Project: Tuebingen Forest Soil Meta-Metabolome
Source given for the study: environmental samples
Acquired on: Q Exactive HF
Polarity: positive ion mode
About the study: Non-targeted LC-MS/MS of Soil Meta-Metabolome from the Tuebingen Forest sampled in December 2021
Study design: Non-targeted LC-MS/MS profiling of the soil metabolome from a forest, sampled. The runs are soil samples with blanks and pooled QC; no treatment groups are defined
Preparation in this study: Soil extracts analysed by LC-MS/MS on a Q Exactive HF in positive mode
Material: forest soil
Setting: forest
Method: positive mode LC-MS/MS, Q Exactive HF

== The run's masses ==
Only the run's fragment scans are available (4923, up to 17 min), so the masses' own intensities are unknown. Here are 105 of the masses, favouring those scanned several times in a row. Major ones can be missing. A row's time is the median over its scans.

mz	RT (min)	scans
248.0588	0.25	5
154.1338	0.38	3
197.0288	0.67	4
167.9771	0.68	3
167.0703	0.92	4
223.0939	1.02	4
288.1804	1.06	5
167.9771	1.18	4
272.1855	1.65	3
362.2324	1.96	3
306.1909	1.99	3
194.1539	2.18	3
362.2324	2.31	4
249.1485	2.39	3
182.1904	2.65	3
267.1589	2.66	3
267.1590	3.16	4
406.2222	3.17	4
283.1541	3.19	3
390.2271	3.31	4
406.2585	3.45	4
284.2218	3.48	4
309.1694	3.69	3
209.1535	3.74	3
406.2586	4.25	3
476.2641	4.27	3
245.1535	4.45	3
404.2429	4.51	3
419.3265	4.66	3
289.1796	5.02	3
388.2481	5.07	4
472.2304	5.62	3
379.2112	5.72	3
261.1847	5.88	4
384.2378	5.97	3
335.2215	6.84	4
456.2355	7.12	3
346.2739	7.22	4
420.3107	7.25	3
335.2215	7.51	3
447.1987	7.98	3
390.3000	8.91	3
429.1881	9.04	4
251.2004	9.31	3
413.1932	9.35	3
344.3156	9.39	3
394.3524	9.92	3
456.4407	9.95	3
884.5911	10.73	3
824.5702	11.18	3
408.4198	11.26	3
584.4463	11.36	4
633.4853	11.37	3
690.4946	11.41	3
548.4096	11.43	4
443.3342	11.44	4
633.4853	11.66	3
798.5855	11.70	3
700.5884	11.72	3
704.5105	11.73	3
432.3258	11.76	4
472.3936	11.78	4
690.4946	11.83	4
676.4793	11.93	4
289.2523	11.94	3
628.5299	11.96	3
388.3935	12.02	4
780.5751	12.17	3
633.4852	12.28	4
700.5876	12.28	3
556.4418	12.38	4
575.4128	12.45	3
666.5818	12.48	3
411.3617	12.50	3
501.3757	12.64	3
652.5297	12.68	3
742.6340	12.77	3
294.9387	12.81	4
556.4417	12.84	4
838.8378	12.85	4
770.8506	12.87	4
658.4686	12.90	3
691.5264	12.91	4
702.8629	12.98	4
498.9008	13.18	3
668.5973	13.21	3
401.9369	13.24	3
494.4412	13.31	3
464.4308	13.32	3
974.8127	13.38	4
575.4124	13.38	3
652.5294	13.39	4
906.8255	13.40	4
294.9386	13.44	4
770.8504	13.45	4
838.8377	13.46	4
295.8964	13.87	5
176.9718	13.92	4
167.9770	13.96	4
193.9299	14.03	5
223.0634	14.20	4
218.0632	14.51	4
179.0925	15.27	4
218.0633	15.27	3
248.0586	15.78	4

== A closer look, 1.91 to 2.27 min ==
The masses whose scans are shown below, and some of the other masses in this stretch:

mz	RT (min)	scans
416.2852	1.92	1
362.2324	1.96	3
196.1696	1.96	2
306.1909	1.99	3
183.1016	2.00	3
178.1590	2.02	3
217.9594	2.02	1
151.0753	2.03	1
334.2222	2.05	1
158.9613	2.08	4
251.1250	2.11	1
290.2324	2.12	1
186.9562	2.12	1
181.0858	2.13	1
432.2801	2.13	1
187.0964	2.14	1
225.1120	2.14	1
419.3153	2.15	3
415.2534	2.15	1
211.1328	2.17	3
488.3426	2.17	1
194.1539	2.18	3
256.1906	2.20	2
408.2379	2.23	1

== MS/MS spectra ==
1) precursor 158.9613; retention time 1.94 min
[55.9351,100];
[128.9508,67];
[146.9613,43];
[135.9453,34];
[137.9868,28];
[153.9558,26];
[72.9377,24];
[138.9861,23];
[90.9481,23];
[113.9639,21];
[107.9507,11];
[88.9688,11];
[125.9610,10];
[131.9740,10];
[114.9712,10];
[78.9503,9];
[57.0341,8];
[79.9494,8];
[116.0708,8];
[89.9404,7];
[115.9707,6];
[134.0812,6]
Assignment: Reads as salt cluster ion. Confidence 0.80.

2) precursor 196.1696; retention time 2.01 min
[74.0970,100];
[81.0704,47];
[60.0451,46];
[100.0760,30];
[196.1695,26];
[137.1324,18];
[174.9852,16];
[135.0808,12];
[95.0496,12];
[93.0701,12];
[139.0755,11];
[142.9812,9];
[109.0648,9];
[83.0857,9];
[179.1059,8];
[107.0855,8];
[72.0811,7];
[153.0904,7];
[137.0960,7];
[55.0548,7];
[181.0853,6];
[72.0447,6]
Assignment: Composition C12H22NO+; not identified further. Confidence 0.99.
Annotated peaks:
- 55.0548 C4H7+
- 60.0451 C2H6NO+
- 72.0447 C3H6NO+
- 72.0811 C4H10N+
- 74.0970 C4H12N+
- 81.0704 C6H9+
- 83.0857 C6H11+
- 93.0701 C7H9+
- 95.0496 C6H7O+
- 100.0760 C5H10NO+ loss of C7H12
- 107.0855 C8H11+ loss of C4H11NO
- 109.0648 C7H9O+ loss of C5H13N
- 137.0960 C9H13O+ loss of C3H9N
- 137.1324 C10H17+ loss of C2H5NO
- 196.1695 precursor

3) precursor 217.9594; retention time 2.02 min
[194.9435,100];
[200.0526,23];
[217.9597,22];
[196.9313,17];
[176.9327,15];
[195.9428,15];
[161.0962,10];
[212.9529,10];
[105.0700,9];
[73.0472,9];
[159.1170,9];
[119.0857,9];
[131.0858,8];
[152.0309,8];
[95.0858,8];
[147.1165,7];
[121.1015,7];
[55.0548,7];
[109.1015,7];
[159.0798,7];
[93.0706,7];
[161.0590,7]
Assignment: Reads as inorganic or metal-containing ion. A better scan would help confirm this. Confidence 0.78.

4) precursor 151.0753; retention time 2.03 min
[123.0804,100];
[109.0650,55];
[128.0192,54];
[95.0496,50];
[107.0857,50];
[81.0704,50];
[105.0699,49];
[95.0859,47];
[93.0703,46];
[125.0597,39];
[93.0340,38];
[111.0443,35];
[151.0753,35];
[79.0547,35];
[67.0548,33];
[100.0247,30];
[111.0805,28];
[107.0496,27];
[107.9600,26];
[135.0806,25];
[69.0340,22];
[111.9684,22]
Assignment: Ion formula probably C9H11O2+. Confidence 0.89.
Annotated peaks:
- 67.0548 C5H7+ loss of C4H4O2
- 69.0340 C4H5O+ loss of C5H6O
- 79.0547 C6H7+ loss of C3H4O2
- 81.0704 C6H9+ loss of C3H2O2
- 93.0340 C6H5O+ loss of C3H6O
- 93.0703 C7H9+ loss of C2H2O2
- 95.0496 C6H7O+ loss of C3H4O
- 95.0859 C7H11+ loss of C2O2
- 105.0699 C8H9+ loss of CH2O2
- 107.0496 C7H7O+ loss of C2H4O
- 107.0857 C8H11+ loss of CO2
- 109.0650 C7H9O+ loss of C2H2O
- 111.0443 C6H7O2+ loss of C3H4
- 123.0804 C8H11O+ loss of CO
- 125.0597 C7H9O2+ loss of C2H2
- 151.0753 precursor

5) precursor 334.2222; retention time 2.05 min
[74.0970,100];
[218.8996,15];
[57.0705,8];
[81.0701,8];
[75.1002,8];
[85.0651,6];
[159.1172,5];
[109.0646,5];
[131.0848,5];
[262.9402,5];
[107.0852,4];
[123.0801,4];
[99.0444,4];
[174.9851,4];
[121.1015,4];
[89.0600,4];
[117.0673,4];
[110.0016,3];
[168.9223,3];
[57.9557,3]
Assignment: Ion formula probably C16H32NO6+. Confidence 0.71.
Annotated peaks:
- 57.0705 C4H9+
- 74.0970 C4H12N+
- 81.0701 C6H9+
- 85.0651 C5H9O+
- 99.0444 C5H7O2+
- 107.0852 C8H11+
- 109.0646 C7H9O+
- 123.0801 C8H11O+

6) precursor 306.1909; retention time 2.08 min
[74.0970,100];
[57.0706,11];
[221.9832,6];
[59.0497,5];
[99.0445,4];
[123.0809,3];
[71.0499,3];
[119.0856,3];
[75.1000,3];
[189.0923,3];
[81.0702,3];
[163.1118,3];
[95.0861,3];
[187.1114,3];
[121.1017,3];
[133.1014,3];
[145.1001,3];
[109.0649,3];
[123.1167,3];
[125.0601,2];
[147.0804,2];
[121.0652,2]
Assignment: Ion formula probably C14H28NO6+. Confidence 0.81.
Annotated peaks:
- 57.0706 C4H9+
- 59.0497 C3H7O+
- 99.0445 C5H7O2+

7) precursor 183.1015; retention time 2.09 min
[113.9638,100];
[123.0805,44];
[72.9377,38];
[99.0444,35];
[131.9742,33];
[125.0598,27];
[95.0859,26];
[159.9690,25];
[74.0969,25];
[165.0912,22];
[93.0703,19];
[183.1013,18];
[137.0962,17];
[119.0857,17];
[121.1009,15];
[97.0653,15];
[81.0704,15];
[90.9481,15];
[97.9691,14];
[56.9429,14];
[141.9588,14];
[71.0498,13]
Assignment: Likely formula C10H14O3 ([M+H]+, ion C10H15O3+). Some main peaks are unassigned, so the spectrum may be mixed.

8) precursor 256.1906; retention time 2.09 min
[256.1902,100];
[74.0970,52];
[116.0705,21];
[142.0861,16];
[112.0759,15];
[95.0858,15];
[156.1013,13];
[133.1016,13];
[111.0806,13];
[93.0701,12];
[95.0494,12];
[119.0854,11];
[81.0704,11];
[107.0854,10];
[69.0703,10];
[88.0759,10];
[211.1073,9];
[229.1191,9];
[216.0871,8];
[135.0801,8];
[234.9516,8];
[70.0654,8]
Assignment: Composition C14H26NO3+; not identified further. Confidence 0.94.
Annotated peaks:
- 69.0703 C5H9+
- 81.0704 C6H9+
- 93.0701 C7H9+
- 95.0494 C6H7O+
- 95.0858 C7H11+
- 107.0854 C8H11+
- 111.0806 C7H11O+
- 119.0854 C9H11+
- 135.0801 C9H11O+
- 156.1013 C8H14NO2+
- 256.1902 precursor

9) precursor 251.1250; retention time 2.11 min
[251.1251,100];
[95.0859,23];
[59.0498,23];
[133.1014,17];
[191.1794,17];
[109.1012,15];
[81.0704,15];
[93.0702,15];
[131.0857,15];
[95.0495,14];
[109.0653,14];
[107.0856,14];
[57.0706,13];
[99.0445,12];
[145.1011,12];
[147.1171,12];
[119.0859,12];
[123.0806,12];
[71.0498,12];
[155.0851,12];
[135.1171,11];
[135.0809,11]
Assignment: Ion formula probably C12H20NaO4+. The call may need more than this one scan. Confidence 0.55.
Annotated peaks:
- 57.0706 C4H9+
- 59.0498 C3H7O+
- 71.0498 C4H7O+
- 81.0704 C6H9+
- 93.0702 C7H9+
- 95.0495 C6H7O+
- 95.0859 C7H11+
- 99.0445 C5H7O2+
- 107.0856 C8H11+
- 109.0653 C7H9O+
- 109.1012 C8H13+
- 119.0859 C9H11+
- 123.0806 C8H11O+
- 135.0809 C9H11O+
- 155.0851 C12H11+
- 251.1251 precursor

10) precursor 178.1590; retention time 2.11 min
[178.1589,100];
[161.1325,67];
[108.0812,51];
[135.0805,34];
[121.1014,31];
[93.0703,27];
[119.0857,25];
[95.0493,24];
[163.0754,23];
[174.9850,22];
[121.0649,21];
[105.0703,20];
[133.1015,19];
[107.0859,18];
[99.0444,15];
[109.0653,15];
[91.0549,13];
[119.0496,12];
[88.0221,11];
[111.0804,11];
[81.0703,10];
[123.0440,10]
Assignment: Likely formula C12H19N ([M+H]+, ion C12H20N+).

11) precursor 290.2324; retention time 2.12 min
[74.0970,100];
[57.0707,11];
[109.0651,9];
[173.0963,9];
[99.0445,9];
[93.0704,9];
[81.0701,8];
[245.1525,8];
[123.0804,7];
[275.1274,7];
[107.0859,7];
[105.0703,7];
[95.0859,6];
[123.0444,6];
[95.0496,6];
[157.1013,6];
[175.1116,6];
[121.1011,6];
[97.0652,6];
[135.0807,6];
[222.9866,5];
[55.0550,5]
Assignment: Ion formula probably C15H32NO4+. Confidence 0.86.
Annotated peaks:
- 55.0550 C4H7+
- 57.0707 C4H9+
- 81.0701 C6H9+
- 93.0704 C7H9+
- 95.0496 C6H7O+
- 95.0859 C7H11+
- 97.0652 C6H9O+
- 99.0445 C5H7O2+
- 105.0703 C8H9+
- 107.0859 C8H11+
- 109.0651 C7H9O+
- 123.0444 C7H7O2+
- 123.0804 C8H11O+
- 135.0807 C9H11O+

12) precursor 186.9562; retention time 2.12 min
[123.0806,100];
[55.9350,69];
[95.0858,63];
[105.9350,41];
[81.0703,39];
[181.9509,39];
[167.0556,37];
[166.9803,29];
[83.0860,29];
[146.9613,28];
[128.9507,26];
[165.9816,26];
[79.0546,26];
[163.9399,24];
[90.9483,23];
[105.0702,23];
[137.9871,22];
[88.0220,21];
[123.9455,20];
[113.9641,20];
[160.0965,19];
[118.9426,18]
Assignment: Reads as inorganic or metal-containing ion. A better scan would help confirm this. Confidence 0.78.

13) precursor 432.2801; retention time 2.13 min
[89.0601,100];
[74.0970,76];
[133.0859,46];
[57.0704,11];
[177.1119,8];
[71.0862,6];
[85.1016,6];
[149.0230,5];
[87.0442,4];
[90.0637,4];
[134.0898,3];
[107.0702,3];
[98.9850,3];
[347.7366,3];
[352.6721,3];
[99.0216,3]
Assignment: Ion formula probably C18H42NO10+. Confidence 0.90.
Annotated peaks:
- 57.0704 C4H9+
- 71.0862 C5H11+
- 85.1016 C6H13+
- 87.0442 C4H7O2+
- 89.0601 C4H9O2+
- 149.0230 C8H5O3+
- 177.1119 C8H17O4+

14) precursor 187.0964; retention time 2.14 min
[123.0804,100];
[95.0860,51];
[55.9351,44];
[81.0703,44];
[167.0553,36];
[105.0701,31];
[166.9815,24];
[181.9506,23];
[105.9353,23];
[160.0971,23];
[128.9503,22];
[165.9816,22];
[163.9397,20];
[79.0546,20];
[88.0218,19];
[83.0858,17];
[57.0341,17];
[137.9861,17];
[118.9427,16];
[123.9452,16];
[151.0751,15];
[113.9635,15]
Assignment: Composition C9H15O4+; not identified further. Some main peaks are unassigned, so the spectrum may be mixed.

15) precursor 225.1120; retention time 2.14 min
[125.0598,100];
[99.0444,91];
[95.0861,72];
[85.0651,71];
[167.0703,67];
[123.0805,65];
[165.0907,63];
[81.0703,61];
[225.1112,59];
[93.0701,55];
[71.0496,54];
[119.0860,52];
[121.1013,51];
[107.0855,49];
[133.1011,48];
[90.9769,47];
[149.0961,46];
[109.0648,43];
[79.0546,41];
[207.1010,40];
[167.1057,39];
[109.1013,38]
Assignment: Composition C12H17O4+; not identified further. Confidence 1.00.
Annotated peaks:
- 71.0496 C4H7O+
- 79.0546 C6H7+
- 81.0703 C6H9+
- 85.0651 C5H9O+
- 93.0701 C7H9+
- 95.0861 C7H11+
- 99.0444 C5H7O2+
- 107.0855 C8H11+
- 109.0648 C7H9O+
- 109.1013 C8H13+
- 119.0860 C9H11+
- 123.0805 C8H11O+
- 125.0598 C7H9O2+
- 149.0961 C10H13O+ loss of C2H4O3
- 165.0907 C10H13O2+ loss of C2H4O2
- 167.0703 C9H11O3+ loss of C3H6O
- 207.1010 C12H15O3+ loss of H2O
- 225.1112 precursor

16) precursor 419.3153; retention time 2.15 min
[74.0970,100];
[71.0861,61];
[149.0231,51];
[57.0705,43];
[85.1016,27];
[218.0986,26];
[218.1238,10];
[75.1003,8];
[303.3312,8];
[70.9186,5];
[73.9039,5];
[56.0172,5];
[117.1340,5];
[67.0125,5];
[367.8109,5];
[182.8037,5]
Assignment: Likely formula C26H42O4 ([M+H]+, ion C26H43O4+). A better scan would help confirm this. Confidence 0.93.
Annotated peaks:
- 57.0705 C4H9+
- 71.0861 C5H11+
- 85.1016 C6H13+
- 149.0231 C8H5O3+

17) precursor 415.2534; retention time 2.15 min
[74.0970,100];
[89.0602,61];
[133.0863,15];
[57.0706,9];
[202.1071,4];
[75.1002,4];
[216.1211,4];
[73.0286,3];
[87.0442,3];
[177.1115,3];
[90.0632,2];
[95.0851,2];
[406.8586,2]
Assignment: Composition C18H39O10+; not identified further. This ion alone may not settle the call. Some main peaks are unassigned, so the spectrum may be mixed.

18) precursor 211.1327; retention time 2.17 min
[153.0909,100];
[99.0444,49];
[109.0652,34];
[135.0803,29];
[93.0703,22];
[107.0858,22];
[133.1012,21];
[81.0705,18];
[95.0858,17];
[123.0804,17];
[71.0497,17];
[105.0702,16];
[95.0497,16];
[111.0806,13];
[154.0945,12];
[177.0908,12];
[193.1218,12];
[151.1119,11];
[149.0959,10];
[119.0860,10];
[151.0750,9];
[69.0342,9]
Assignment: Composition C12H19O3+; not identified further. Confidence 1.00.
Annotated peaks:
- 69.0342 C4H5O+
- 71.0497 C4H7O+
- 81.0705 C6H9+
- 93.0703 C7H9+
- 95.0497 C6H7O+
- 95.0858 C7H11+
- 99.0444 C5H7O2+
- 105.0702 C8H9+
- 107.0858 C8H11+
- 109.0652 C7H9O+
- 111.0806 C7H11O+
- 119.0860 C9H11+ loss of C3H8O3
- 123.0804 C8H11O+ loss of C4H8O2
- 135.0803 C9H11O+ loss of C3H8O2
- 149.0959 C10H13O+ loss of C2H6O2
- 151.0750 C9H11O2+ loss of C3H8O
- 151.1119 C10H15O+ loss of C2H4O2
- 153.0909 C9H13O2+ loss of C3H6O
- 177.0908 C11H13O2+
- 193.1218 C12H17O2+ loss of H2O

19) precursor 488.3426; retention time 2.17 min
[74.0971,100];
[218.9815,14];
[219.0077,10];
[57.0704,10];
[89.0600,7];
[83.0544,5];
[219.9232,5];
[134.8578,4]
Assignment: Low-mass fragments fit 89.0600 C4H9O2+, 57.0704 C4H9+.

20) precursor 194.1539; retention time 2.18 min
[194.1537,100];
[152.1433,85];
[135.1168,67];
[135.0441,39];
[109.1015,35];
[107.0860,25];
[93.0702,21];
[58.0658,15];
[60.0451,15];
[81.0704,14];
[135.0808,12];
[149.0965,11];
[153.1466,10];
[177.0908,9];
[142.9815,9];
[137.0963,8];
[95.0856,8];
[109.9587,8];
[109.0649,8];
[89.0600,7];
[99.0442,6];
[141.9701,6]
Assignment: Composition C12H20NO+; not identified further. Confidence 0.96.
Annotated peaks:
- 58.0658 C3H8N+
- 60.0451 C2H6NO+
- 81.0704 C6H9+
- 93.0702 C7H9+
- 95.0856 C7H11+ loss of C5H9NO
- 107.0860 C8H11+ loss of C4H9NO
- 109.0649 C7H9O+ loss of C5H11N
- 109.1015 C8H13+ loss of C4H7NO
- 135.0808 C9H11O+ loss of C3H9N
- 137.0963 C9H13O+ loss of C3H7N
- 149.0965 C10H13O+ loss of C2H7N
- 152.1433 C10H18N+ loss of C2H2O
- 194.1537 precursor

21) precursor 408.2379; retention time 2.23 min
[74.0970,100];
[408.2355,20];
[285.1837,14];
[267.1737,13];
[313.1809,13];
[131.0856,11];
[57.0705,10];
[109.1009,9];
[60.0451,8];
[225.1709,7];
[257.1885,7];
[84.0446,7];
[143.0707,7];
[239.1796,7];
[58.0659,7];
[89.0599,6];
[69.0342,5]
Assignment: Ion formula probably C22H34NO6+. Confidence 0.61.
Annotated peaks:
- 57.0705 C4H9+
- 58.0659 C3H8N+
- 60.0451 C2H6NO+
- 69.0342 C4H5O+
- 74.0970 C4H12N+
- 84.0446 C4H6NO+
- 109.1009 C8H13+
- 143.0707 C7H11O3+
- 239.1796 C18H23+
- 313.1809 C20H25O3+
- 408.2355 precursor

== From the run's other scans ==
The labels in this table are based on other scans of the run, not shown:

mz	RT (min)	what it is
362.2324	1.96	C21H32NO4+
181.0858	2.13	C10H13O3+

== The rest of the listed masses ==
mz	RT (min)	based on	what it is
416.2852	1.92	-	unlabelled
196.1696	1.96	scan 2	C12H22NO+
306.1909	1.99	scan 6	tentatively C14H28NO6+
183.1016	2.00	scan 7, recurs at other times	probably C10H14O3 [M+H]+ (the spectrum may be mixed) (perhaps background, or a peak's tail)
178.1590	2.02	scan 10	probably C12H19N [M+H]+
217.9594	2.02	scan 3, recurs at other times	probably an inorganic or metal-containing ion (perhaps background, or a peak's tail)
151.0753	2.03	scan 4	tentatively C9H11O2+
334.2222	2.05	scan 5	tentatively C16H32NO6+
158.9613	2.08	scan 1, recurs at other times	probably a salt cluster ion (perhaps background, or a peak's tail)
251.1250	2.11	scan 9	tentatively C12H20NaO4+
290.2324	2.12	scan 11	tentatively C15H32NO4+
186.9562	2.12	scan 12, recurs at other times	probably an inorganic or metal-containing ion (perhaps background, or a peak's tail)
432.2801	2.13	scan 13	tentatively C18H42NO10+
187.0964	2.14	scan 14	probably C9H15O4+ (the spectrum may be mixed)
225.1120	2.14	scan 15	C12H17O4+
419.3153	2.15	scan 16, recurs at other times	probably C26H42O4 [M+H]+ (perhaps background, or a peak's tail)
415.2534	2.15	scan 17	probably C18H39O10+ (the spectrum may be mixed)
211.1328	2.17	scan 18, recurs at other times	C12H19O3+ (perhaps background, or a peak's tail)
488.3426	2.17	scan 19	unlabelled
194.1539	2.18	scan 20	C12H20NO+
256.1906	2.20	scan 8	C14H26NO3+
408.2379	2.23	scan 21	tentatively C22H34NO6+